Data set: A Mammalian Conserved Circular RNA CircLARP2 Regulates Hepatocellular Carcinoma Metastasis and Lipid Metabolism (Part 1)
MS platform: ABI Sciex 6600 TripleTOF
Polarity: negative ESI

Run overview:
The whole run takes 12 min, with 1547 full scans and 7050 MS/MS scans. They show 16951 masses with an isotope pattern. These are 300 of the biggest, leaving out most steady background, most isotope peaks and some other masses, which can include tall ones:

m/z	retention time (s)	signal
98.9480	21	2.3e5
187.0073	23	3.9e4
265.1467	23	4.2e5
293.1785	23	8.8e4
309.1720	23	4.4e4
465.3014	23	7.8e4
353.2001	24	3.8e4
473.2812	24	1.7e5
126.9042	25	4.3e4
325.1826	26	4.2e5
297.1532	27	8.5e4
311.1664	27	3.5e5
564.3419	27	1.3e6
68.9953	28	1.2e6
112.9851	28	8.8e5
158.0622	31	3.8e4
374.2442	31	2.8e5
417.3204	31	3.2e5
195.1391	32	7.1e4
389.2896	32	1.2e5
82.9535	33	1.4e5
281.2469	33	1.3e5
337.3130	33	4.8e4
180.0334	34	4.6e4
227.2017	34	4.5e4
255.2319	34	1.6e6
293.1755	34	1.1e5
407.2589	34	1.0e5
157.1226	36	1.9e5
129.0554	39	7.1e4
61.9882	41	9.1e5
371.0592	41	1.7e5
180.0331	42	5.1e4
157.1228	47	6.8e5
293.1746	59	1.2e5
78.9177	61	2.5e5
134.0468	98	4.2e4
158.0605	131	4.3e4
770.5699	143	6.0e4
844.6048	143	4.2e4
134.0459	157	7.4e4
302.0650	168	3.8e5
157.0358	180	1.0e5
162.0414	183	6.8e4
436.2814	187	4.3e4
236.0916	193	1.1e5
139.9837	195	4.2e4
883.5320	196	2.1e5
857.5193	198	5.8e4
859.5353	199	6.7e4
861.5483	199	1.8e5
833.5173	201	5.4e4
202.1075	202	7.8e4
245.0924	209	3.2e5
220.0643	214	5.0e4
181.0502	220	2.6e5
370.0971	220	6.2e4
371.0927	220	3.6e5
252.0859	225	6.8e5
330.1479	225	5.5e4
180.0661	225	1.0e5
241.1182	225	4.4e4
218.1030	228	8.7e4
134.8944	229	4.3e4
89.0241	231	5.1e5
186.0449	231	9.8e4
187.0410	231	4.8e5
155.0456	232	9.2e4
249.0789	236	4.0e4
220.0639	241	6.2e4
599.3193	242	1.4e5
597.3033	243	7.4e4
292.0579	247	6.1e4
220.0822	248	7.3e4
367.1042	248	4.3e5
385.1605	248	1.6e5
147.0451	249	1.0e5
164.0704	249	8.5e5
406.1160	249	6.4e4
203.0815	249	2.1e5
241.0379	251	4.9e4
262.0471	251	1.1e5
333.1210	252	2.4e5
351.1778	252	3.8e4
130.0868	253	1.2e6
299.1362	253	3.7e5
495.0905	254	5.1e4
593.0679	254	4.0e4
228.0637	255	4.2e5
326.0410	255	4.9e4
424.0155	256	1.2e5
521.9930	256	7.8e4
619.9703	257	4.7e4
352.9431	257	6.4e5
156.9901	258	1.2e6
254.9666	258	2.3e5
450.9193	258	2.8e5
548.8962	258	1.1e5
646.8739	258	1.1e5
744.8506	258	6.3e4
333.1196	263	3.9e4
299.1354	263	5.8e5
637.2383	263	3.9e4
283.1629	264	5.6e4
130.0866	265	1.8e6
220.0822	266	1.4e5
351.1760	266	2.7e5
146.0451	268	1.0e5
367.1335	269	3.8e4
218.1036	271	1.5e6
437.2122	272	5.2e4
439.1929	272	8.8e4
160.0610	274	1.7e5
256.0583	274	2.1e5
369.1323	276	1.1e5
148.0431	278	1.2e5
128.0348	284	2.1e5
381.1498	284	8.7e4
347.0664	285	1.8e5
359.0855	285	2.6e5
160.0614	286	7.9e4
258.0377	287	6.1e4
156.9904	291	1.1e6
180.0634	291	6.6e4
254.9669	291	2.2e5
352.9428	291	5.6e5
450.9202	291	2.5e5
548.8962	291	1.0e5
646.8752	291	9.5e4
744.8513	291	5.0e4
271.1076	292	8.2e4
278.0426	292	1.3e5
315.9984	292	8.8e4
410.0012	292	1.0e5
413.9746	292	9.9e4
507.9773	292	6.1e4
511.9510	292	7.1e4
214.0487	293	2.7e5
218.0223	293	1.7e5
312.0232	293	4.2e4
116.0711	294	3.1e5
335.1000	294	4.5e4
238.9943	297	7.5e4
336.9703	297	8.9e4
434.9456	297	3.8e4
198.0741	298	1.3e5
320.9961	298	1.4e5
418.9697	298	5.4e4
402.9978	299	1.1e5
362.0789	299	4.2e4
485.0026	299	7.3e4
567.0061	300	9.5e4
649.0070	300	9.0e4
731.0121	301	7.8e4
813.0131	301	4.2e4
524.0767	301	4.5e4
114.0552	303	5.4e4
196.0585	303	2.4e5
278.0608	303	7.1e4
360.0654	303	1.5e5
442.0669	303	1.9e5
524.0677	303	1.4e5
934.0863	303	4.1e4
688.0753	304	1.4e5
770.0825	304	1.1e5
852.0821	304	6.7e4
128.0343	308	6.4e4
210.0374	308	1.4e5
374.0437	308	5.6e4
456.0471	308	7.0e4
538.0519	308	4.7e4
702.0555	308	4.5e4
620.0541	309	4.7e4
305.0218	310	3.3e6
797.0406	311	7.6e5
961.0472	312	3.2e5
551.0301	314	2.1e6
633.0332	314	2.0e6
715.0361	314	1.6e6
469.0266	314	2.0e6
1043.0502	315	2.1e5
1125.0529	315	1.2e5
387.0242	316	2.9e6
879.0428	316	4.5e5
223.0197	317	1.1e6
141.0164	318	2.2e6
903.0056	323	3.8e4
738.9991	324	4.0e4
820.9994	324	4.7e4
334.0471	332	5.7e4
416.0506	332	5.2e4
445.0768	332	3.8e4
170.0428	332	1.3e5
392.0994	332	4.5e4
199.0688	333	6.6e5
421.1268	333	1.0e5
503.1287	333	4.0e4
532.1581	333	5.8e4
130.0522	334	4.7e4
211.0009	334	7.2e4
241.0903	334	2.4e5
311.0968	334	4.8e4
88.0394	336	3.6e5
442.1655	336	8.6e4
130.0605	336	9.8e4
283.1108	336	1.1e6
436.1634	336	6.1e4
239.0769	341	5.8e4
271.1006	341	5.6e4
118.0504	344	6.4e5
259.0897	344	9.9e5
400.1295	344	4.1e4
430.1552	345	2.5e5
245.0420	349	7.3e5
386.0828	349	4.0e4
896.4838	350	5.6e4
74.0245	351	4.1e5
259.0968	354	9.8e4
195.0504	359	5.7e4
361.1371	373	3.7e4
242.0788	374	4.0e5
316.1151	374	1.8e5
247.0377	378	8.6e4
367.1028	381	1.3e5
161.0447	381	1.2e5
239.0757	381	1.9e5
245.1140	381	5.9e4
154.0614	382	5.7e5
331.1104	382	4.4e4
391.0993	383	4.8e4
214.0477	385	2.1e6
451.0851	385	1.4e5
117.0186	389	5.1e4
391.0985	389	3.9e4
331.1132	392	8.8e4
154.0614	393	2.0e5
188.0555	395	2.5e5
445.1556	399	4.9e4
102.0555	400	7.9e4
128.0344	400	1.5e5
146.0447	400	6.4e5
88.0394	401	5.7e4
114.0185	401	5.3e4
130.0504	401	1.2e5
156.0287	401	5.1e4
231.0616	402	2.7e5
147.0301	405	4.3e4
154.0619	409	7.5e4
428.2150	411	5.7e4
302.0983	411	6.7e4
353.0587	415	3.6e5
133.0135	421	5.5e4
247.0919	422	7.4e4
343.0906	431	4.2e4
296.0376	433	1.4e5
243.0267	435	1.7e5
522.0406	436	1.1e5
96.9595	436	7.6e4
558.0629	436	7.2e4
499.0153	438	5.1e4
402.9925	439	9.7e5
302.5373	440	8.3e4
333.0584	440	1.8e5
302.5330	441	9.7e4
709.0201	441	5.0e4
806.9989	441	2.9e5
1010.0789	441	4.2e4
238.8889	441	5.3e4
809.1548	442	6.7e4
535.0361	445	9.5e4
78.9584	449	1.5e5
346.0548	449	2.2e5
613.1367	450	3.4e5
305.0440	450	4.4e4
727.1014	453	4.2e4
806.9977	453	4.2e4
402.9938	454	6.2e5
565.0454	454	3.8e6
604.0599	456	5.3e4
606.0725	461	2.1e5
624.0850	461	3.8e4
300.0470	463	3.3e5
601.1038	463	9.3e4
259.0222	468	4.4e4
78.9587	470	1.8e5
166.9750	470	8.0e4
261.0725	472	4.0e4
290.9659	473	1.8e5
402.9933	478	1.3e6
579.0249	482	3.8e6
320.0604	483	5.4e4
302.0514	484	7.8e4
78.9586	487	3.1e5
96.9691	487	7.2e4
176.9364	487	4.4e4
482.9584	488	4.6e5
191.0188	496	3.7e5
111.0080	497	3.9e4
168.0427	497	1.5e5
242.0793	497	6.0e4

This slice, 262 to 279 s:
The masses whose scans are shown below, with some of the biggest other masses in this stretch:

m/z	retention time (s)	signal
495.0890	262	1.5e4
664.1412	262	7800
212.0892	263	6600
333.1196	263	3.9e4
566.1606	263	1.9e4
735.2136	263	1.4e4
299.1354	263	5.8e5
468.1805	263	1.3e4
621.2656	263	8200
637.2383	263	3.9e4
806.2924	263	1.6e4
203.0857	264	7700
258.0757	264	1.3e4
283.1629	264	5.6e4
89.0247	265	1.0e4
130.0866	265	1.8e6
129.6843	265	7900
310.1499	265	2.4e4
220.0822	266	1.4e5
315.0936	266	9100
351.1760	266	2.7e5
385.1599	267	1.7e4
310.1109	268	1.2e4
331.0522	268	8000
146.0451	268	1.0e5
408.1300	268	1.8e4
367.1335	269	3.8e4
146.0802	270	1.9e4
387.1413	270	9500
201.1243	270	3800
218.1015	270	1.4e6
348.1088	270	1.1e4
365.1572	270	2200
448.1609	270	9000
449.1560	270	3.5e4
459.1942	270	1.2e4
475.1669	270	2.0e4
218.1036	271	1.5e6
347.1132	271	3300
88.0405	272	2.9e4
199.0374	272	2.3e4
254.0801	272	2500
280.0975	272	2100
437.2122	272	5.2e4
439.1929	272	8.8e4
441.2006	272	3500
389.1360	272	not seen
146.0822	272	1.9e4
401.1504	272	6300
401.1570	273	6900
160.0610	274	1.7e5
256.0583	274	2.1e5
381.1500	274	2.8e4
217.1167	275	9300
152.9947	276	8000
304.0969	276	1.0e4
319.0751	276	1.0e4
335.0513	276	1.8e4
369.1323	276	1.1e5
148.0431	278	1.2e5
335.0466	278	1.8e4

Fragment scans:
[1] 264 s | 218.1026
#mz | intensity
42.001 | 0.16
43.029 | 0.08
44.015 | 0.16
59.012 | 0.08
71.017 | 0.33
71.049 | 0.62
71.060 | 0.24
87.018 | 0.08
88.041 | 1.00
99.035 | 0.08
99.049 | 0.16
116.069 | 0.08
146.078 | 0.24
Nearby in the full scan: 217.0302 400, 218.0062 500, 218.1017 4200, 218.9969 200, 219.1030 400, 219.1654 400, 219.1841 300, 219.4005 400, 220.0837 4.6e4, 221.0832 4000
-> Neutral formula C9H17NO5 ([M-H]-); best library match pantothenic acid, SMILES CC(C)(CO)C(O)C(=O)NCCC(=O)O.
Peak formulas, by exact mass: 44.015 CH2NO- | 71.049 C4H7O- | 88.041 C3H6NO2-

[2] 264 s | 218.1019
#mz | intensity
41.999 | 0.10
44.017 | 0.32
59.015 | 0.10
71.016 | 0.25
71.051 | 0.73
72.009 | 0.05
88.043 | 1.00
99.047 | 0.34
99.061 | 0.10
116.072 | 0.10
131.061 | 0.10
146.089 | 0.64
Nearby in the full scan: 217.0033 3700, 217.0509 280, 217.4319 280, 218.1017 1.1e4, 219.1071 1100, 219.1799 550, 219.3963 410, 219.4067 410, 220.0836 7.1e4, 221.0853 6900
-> pantothenic acid, C9H17NO5, [M-H]-, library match (level 2). SMILES C(=O)(O)CCNC(=O)C(O)C(C)(C)CO.
Peak formulas, by exact mass: 71.051 C4H7O- | 99.047 C5H7O2- | 116.072 C5H10NO2-

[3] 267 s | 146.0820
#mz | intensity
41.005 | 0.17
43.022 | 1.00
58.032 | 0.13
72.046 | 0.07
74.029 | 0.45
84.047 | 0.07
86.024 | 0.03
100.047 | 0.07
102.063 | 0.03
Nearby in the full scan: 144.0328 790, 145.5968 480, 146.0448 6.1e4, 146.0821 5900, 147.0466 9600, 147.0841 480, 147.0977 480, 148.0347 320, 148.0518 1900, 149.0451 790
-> Ion formula probably C6H12NO3-. Some main peaks are unassigned, so the spectrum may be mixed. The spectrum may be mixed.

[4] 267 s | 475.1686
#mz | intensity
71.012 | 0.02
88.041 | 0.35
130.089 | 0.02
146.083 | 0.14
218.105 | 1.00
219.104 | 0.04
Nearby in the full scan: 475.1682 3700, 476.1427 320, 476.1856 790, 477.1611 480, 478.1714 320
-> Fragments with one fitting formula: 146.083 C6H12NO3-, 88.041 C3H6NO2-.

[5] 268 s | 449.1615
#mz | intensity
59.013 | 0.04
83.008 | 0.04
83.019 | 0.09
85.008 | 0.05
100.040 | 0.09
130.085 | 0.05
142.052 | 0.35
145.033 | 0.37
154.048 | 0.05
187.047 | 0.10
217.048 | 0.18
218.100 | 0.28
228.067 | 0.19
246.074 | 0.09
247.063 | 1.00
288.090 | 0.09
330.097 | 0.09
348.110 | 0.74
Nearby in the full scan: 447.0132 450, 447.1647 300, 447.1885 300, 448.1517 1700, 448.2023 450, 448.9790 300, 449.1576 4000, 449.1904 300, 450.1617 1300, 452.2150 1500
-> Fragments with one fitting formula: 100.040 C4H6NO2-. Candidate ion formulas, none certain: C22H24F3N4OS-, score 0.40.

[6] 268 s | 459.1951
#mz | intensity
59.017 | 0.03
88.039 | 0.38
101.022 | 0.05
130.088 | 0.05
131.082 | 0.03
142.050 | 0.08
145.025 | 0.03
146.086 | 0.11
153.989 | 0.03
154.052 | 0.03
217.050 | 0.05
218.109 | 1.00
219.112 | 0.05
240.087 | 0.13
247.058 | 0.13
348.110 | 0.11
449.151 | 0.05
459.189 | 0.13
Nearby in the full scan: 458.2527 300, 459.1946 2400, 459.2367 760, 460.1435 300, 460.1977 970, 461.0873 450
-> Appears at about the same time as scan 1, and the two masses fit one molecule, C9H17NO5, as [M-H]- there and [2M+Na-2H]- here. So this ion is probably C18H32N2NaO10-.
Peak formulas, by exact mass: 88.039 C3H6NO2- | 101.022 C2H6NaO3- | 130.088 C6H12NO2- | 142.050 C6H8NO3-

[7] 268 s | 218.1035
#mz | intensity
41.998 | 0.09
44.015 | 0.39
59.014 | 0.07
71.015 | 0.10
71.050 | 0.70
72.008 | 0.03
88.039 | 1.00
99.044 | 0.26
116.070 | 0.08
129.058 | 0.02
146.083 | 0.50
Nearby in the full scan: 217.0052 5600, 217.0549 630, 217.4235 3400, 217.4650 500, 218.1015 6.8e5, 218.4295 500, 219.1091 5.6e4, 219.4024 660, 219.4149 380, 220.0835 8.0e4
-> C9H17NO5, seen as [M-H]-. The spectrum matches pantothenic acid, CC(C)(CO)C(O)C(=O)NCCC(=O)O (MSI level 2). Belongs to Organic oxygen compounds / Organooxygen compounds.
Peak formulas, by exact mass: 41.998 CNO- cyanate | 44.015 CH2NO- | 59.014 C2H3O2- acetate or sugar cross-ring ion | 71.015 C3H3O2- | 71.050 C4H7O- | 72.008 C2H2NO2- | 88.039 C3H6NO2- | 99.044 C5H7O2- | 146.083 C6H12NO3-

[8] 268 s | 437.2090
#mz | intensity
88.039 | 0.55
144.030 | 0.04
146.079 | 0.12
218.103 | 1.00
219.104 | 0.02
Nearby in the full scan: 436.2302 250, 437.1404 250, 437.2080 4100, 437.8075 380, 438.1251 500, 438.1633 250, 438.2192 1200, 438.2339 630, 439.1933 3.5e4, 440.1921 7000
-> Elutes with scan 1, and together they fit one molecule, C9H17NO5, as [M-H]- there and [2M-H]- here. That would make the ion C18H33N2O10-.
Peak formulas, by exact mass: 88.039 C3H6NO2- | 144.030 C5H6NO4- | 218.103 C9H16NO5-

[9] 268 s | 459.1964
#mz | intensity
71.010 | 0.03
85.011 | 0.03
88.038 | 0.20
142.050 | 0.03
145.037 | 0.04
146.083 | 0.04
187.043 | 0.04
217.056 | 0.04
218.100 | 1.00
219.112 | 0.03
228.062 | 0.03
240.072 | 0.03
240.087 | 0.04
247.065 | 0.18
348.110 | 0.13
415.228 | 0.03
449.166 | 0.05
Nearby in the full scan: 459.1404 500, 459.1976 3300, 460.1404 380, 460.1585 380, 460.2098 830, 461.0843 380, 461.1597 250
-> Elutes with scan 1, and the two masses fit one molecule, C9H17NO5, as [M-H]- there and [2M+Na-2H]- here. The ion is then C18H32N2NaO10-.
Peak formulas, by exact mass: 218.100 C7H17NNaO5- | 247.065 C6H15O10-

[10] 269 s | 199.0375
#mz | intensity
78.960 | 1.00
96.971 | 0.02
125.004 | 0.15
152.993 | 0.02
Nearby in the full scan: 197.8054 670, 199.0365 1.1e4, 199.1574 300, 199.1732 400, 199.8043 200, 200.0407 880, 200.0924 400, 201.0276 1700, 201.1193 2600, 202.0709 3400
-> The ion is C5H12O6P-. A better scan would help confirm this. Estimated probability 0.97.
Peak formulas, by exact mass: 78.960 O3P-

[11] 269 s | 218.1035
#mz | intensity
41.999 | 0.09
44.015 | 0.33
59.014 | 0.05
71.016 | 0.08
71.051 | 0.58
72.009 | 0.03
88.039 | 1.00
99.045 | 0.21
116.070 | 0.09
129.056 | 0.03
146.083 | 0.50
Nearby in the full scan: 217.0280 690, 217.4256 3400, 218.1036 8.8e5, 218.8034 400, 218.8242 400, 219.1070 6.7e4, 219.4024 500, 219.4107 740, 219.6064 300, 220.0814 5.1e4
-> [M-H]-, C9H17NO5, C(CNC(=O)C(O)C(C)(C)CO)C(=O)O, pantothenic acid [level 2].
Peak formulas, by exact mass: 41.999 CNO- cyanate | 44.015 CH2NO- | 59.014 C2H3O2- acetate or sugar cross-ring ion | 71.051 C4H7O- | 72.009 C2H2NO2- | 88.039 C3H6NO2- | 99.045 C5H7O2- | 129.056 C6H9O3- | 146.083 C6H12NO3-

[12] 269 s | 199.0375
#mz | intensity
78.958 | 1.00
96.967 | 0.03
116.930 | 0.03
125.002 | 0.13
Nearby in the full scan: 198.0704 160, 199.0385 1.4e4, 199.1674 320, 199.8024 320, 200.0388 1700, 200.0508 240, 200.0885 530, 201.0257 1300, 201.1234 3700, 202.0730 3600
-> Ion formula probably C5H12O6P-. Estimated probability 0.87.
Peak formulas, by exact mass: 78.958 O3P- | 125.002 C2H6O4P-

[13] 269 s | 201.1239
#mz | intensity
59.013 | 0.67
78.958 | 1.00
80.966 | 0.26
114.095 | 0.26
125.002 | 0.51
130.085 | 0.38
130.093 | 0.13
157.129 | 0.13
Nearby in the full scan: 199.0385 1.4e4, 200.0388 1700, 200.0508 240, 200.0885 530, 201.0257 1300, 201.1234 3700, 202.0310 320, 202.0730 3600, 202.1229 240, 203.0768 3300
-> Ion formula probably C9H17N2O3-. Some main peaks are unassigned, so the spectrum may be mixed.

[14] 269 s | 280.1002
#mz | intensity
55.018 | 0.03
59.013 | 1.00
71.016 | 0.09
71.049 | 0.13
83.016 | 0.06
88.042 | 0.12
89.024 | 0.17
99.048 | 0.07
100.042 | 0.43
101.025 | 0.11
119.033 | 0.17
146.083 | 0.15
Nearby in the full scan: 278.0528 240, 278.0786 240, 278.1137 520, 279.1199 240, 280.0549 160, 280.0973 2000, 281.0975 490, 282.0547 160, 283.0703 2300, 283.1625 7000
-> Fragments with one fitting formula: 146.083 C6H12NO3-, 89.024 C3H5O3-, 59.013 C2H3O2-. Commonly read as 89.024 (lactate), though other structures fit.

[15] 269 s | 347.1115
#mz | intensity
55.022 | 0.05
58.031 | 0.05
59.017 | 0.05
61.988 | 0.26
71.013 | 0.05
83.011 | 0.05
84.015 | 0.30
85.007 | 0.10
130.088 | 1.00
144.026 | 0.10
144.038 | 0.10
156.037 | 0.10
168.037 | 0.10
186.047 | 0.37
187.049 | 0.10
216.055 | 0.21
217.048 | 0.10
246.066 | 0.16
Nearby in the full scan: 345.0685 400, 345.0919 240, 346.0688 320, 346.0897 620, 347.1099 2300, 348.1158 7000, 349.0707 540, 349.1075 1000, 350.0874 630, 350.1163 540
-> Fragments with one fitting formula: 71.013 C3H3O2-, 58.031 C2H4NO-.

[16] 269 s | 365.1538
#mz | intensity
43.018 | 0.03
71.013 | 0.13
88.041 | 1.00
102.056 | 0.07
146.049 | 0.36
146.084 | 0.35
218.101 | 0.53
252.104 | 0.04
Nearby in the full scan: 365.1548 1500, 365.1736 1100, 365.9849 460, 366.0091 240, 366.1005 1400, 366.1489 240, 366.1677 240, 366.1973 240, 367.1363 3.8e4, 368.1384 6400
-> Fragments with one fitting formula: 102.056 C4H8NO2-, 88.041 C3H6NO2-, 71.013 C3H3O2-. Candidate ion formulas, none certain: C18H25N2O4S-, score 0.39.

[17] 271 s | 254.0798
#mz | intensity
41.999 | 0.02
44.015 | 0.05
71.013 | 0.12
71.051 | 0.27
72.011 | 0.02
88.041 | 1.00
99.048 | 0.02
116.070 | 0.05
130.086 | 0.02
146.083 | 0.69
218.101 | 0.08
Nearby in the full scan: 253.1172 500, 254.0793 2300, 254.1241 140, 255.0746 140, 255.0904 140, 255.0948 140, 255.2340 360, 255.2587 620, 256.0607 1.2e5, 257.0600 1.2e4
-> Comes out with scan 1, and together they fit one molecule, C9H17NO5, as [M-H]- there and [M+Cl]- here. Likely pantothenic acid, CC(C)(CO)C(O)C(=O)NCCC(=O)O (C9H17NO5, [M+Cl]-). Estimated probability 0.84.
Peak formulas, by exact mass: 44.015 CH2NO- | 71.013 C3H3O2- | 71.051 C4H7O- | 88.041 C3H6NO2- | 146.083 C6H12NO3-
Structure candidates for C9H17NO5 [M+Cl]-, most likely first: 84% pantothenic acid, CC(C)(CO)C(O)C(=O)NCCC(=O)O | 16% something else

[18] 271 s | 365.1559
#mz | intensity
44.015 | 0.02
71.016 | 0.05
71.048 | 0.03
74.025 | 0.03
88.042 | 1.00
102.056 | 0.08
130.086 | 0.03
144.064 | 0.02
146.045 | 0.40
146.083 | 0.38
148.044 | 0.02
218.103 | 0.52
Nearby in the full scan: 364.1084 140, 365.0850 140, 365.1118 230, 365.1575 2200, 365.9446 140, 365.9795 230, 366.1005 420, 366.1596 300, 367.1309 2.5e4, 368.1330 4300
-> Fragments with one fitting formula: 146.083 C6H12NO3-, 102.056 C4H8NO2-.

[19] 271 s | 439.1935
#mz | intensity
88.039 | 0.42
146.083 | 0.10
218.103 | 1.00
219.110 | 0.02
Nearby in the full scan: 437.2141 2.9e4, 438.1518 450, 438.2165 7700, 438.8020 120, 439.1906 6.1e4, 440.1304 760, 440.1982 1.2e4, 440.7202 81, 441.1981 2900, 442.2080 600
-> Fragments with one fitting formula: 146.083 C6H12NO3-, 88.039 C3H6NO2-. Candidate ion formulas, none certain: C17H31N2O11-, score 0.45.

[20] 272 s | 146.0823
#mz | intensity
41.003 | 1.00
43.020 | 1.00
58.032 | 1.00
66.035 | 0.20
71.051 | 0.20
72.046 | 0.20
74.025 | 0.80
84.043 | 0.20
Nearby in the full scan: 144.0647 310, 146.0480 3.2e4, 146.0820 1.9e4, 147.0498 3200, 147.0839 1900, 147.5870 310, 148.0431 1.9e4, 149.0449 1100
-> Elutes with scan 7, whose fragments include this mass, so it may be a piece broken off in the ion source. Without that clue: Ion formula probably C6H12NO3-. Estimated probability 0.65. The spectrum may be mixed.
Peak formulas, by exact mass: 41.003 C2HO- | 43.020 C2H3O- | 66.035 C4H4N- | 71.051 C4H7O- | 72.046 C3H6NO- | 74.025 C2H4NO2-

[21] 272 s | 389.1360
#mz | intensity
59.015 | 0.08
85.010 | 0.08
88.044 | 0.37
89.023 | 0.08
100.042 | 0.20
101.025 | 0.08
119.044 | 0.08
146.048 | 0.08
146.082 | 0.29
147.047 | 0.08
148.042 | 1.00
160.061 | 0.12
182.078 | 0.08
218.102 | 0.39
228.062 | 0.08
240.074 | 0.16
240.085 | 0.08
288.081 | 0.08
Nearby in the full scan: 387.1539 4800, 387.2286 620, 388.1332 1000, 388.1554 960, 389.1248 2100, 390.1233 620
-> Fragments with one fitting formula: 146.082 C6H12NO3-, 100.042 C4H6NO2-.

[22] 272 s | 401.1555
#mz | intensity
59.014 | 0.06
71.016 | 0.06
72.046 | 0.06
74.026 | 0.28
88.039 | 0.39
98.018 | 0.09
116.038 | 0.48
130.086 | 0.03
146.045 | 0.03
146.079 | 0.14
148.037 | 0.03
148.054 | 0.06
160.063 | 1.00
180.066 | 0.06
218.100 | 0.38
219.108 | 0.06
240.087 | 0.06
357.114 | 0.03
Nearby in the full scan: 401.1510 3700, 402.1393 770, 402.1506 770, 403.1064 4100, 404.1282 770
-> Fragments with one fitting formula: 88.039 C3H6NO2-, 74.026 C2H4NO2-, 72.046 C3H6NO-, 59.014 C2H3O2-. Commonly read as 74.026 (glycinate), though other structures fit.

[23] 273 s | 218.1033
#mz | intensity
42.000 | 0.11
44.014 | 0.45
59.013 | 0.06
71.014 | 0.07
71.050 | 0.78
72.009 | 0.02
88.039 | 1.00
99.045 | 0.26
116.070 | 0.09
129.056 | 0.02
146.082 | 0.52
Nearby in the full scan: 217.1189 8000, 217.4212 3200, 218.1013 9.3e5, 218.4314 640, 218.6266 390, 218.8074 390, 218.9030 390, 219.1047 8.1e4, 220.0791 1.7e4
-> C9H17NO5, seen as [M-H]-. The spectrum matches pantothenic acid, CC(C)(CO)C(O)C(=O)NCCC(=O)O (MSI level 2).
Peak formulas, by exact mass: 44.014 CH2NO- | 59.013 C2H3O2- acetate or sugar cross-ring ion | 71.014 C3H3O2- | 71.050 C4H7O- | 72.009 C2H2NO2- | 88.039 C3H6NO2- | 99.045 C5H7O2- | 129.056 C6H9O3- | 146.082 C6H12NO3-

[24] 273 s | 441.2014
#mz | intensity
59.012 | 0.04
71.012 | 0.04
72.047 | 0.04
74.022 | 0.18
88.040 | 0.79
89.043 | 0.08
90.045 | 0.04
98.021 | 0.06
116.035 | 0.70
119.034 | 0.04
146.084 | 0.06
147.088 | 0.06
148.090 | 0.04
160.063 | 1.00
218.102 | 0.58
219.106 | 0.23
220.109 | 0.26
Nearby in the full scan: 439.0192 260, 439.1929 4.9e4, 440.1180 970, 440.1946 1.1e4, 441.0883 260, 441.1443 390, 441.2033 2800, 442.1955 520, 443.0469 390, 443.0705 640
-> Fragments with one fitting formula: 116.035 C4H6NO3-, 88.040 C3H6NO2-.

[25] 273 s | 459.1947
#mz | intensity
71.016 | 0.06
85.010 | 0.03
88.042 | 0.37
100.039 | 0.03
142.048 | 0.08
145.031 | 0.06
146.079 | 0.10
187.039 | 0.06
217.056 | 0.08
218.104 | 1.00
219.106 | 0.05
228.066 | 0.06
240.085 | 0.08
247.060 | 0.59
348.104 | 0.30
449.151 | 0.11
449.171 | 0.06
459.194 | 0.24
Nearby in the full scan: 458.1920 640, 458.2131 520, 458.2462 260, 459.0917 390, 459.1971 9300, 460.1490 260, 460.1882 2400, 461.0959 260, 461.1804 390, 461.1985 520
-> Elutes with scan 1, and the two masses fit one molecule, C9H17NO5, as [M-H]- there and [2M+Na-2H]- here. So this ion is probably C18H32N2NaO10-.
Peak formulas, by exact mass: 88.042 C3H6NO2- | 142.048 C4H9NNaO3- | 217.056 C5H13O9- | 218.104 C9H16NO5- | 228.066 C13H10NO3- | 240.085 C9H15NNaO5- | 459.194 precursor

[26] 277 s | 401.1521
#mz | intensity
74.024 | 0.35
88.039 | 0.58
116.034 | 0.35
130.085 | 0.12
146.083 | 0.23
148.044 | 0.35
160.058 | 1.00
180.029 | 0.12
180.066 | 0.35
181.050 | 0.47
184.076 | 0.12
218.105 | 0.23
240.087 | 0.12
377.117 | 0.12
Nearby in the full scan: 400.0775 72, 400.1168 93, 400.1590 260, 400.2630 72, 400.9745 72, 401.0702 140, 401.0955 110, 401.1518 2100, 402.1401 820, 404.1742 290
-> Fragments with one fitting formula: 88.039 C3H6NO2-, 74.024 C2H4NO2-. Commonly read as 74.024 (glycinate), though other structures fit.

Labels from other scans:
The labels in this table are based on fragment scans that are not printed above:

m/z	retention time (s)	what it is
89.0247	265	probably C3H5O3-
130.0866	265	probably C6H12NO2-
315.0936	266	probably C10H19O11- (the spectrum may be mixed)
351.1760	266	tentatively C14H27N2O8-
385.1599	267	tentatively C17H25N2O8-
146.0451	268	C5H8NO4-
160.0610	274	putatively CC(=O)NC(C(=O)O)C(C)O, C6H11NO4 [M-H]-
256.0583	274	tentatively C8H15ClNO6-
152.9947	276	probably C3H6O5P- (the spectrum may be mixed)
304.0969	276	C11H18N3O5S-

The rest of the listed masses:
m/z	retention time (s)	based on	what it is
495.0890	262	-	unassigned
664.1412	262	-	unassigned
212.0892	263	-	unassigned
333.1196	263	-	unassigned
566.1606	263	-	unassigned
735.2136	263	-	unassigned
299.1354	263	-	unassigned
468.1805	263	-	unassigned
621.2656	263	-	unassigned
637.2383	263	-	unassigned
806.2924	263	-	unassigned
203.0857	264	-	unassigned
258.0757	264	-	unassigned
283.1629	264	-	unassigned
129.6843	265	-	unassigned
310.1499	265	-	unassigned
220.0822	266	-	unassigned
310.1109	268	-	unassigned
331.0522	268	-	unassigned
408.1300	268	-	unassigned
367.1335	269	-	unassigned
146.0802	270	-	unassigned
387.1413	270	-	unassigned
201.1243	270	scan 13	tentatively C9H17N2O3- (the spectrum may be mixed)
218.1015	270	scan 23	putatively pantothenic acid, C9H17NO5 [M-H]-
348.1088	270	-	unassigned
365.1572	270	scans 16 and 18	unassigned
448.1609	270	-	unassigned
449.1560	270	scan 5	unassigned
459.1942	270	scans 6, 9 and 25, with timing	probably [2M+Na-2H]- of the molecule that gives 218.1036 (putatively pantothenic acid)
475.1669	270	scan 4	unassigned
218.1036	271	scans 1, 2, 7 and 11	putatively pantothenic acid, C9H17NO5 [M-H]-
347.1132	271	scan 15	unassigned
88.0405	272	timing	probably an in-source fragment of the molecule that gives 218.1036 (putatively pantothenic acid)
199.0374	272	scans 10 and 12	probably C5H12O6P-
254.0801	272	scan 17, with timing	probably [M+Cl]- of the molecule that gives 218.1036 (putatively pantothenic acid)
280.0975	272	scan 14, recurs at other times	unassigned (perhaps background, or a peak's tail)
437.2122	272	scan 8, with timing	probably [2M-H]- of the molecule that gives 218.1036 (putatively pantothenic acid)
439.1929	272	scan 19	unassigned
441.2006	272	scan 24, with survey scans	probably an isotope peak of 439.1929
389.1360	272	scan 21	unassigned
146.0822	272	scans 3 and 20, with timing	C6H12NO3-, probably an in-source fragment of the molecule that gives 218.1015 (putatively pantothenic acid)
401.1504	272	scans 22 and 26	unassigned
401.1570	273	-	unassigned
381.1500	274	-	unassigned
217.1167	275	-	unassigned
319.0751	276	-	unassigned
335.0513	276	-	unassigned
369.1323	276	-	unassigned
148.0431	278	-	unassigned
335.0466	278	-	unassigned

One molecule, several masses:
- At 270 s, 2 masses probably come from one molecule, putatively pantothenic acid (C9H17NO5): 218.1015 [M-H]- and 146.0822 fragment.
- At 271 s, 5 masses probably come from one molecule, putatively pantothenic acid (C9H17NO5): 218.1036 [M-H]-, 254.0801 [M+Cl]-, 437.2122 [2M-H]-, 459.1942 [2M+Na-2H]- and 88.0405 fragment.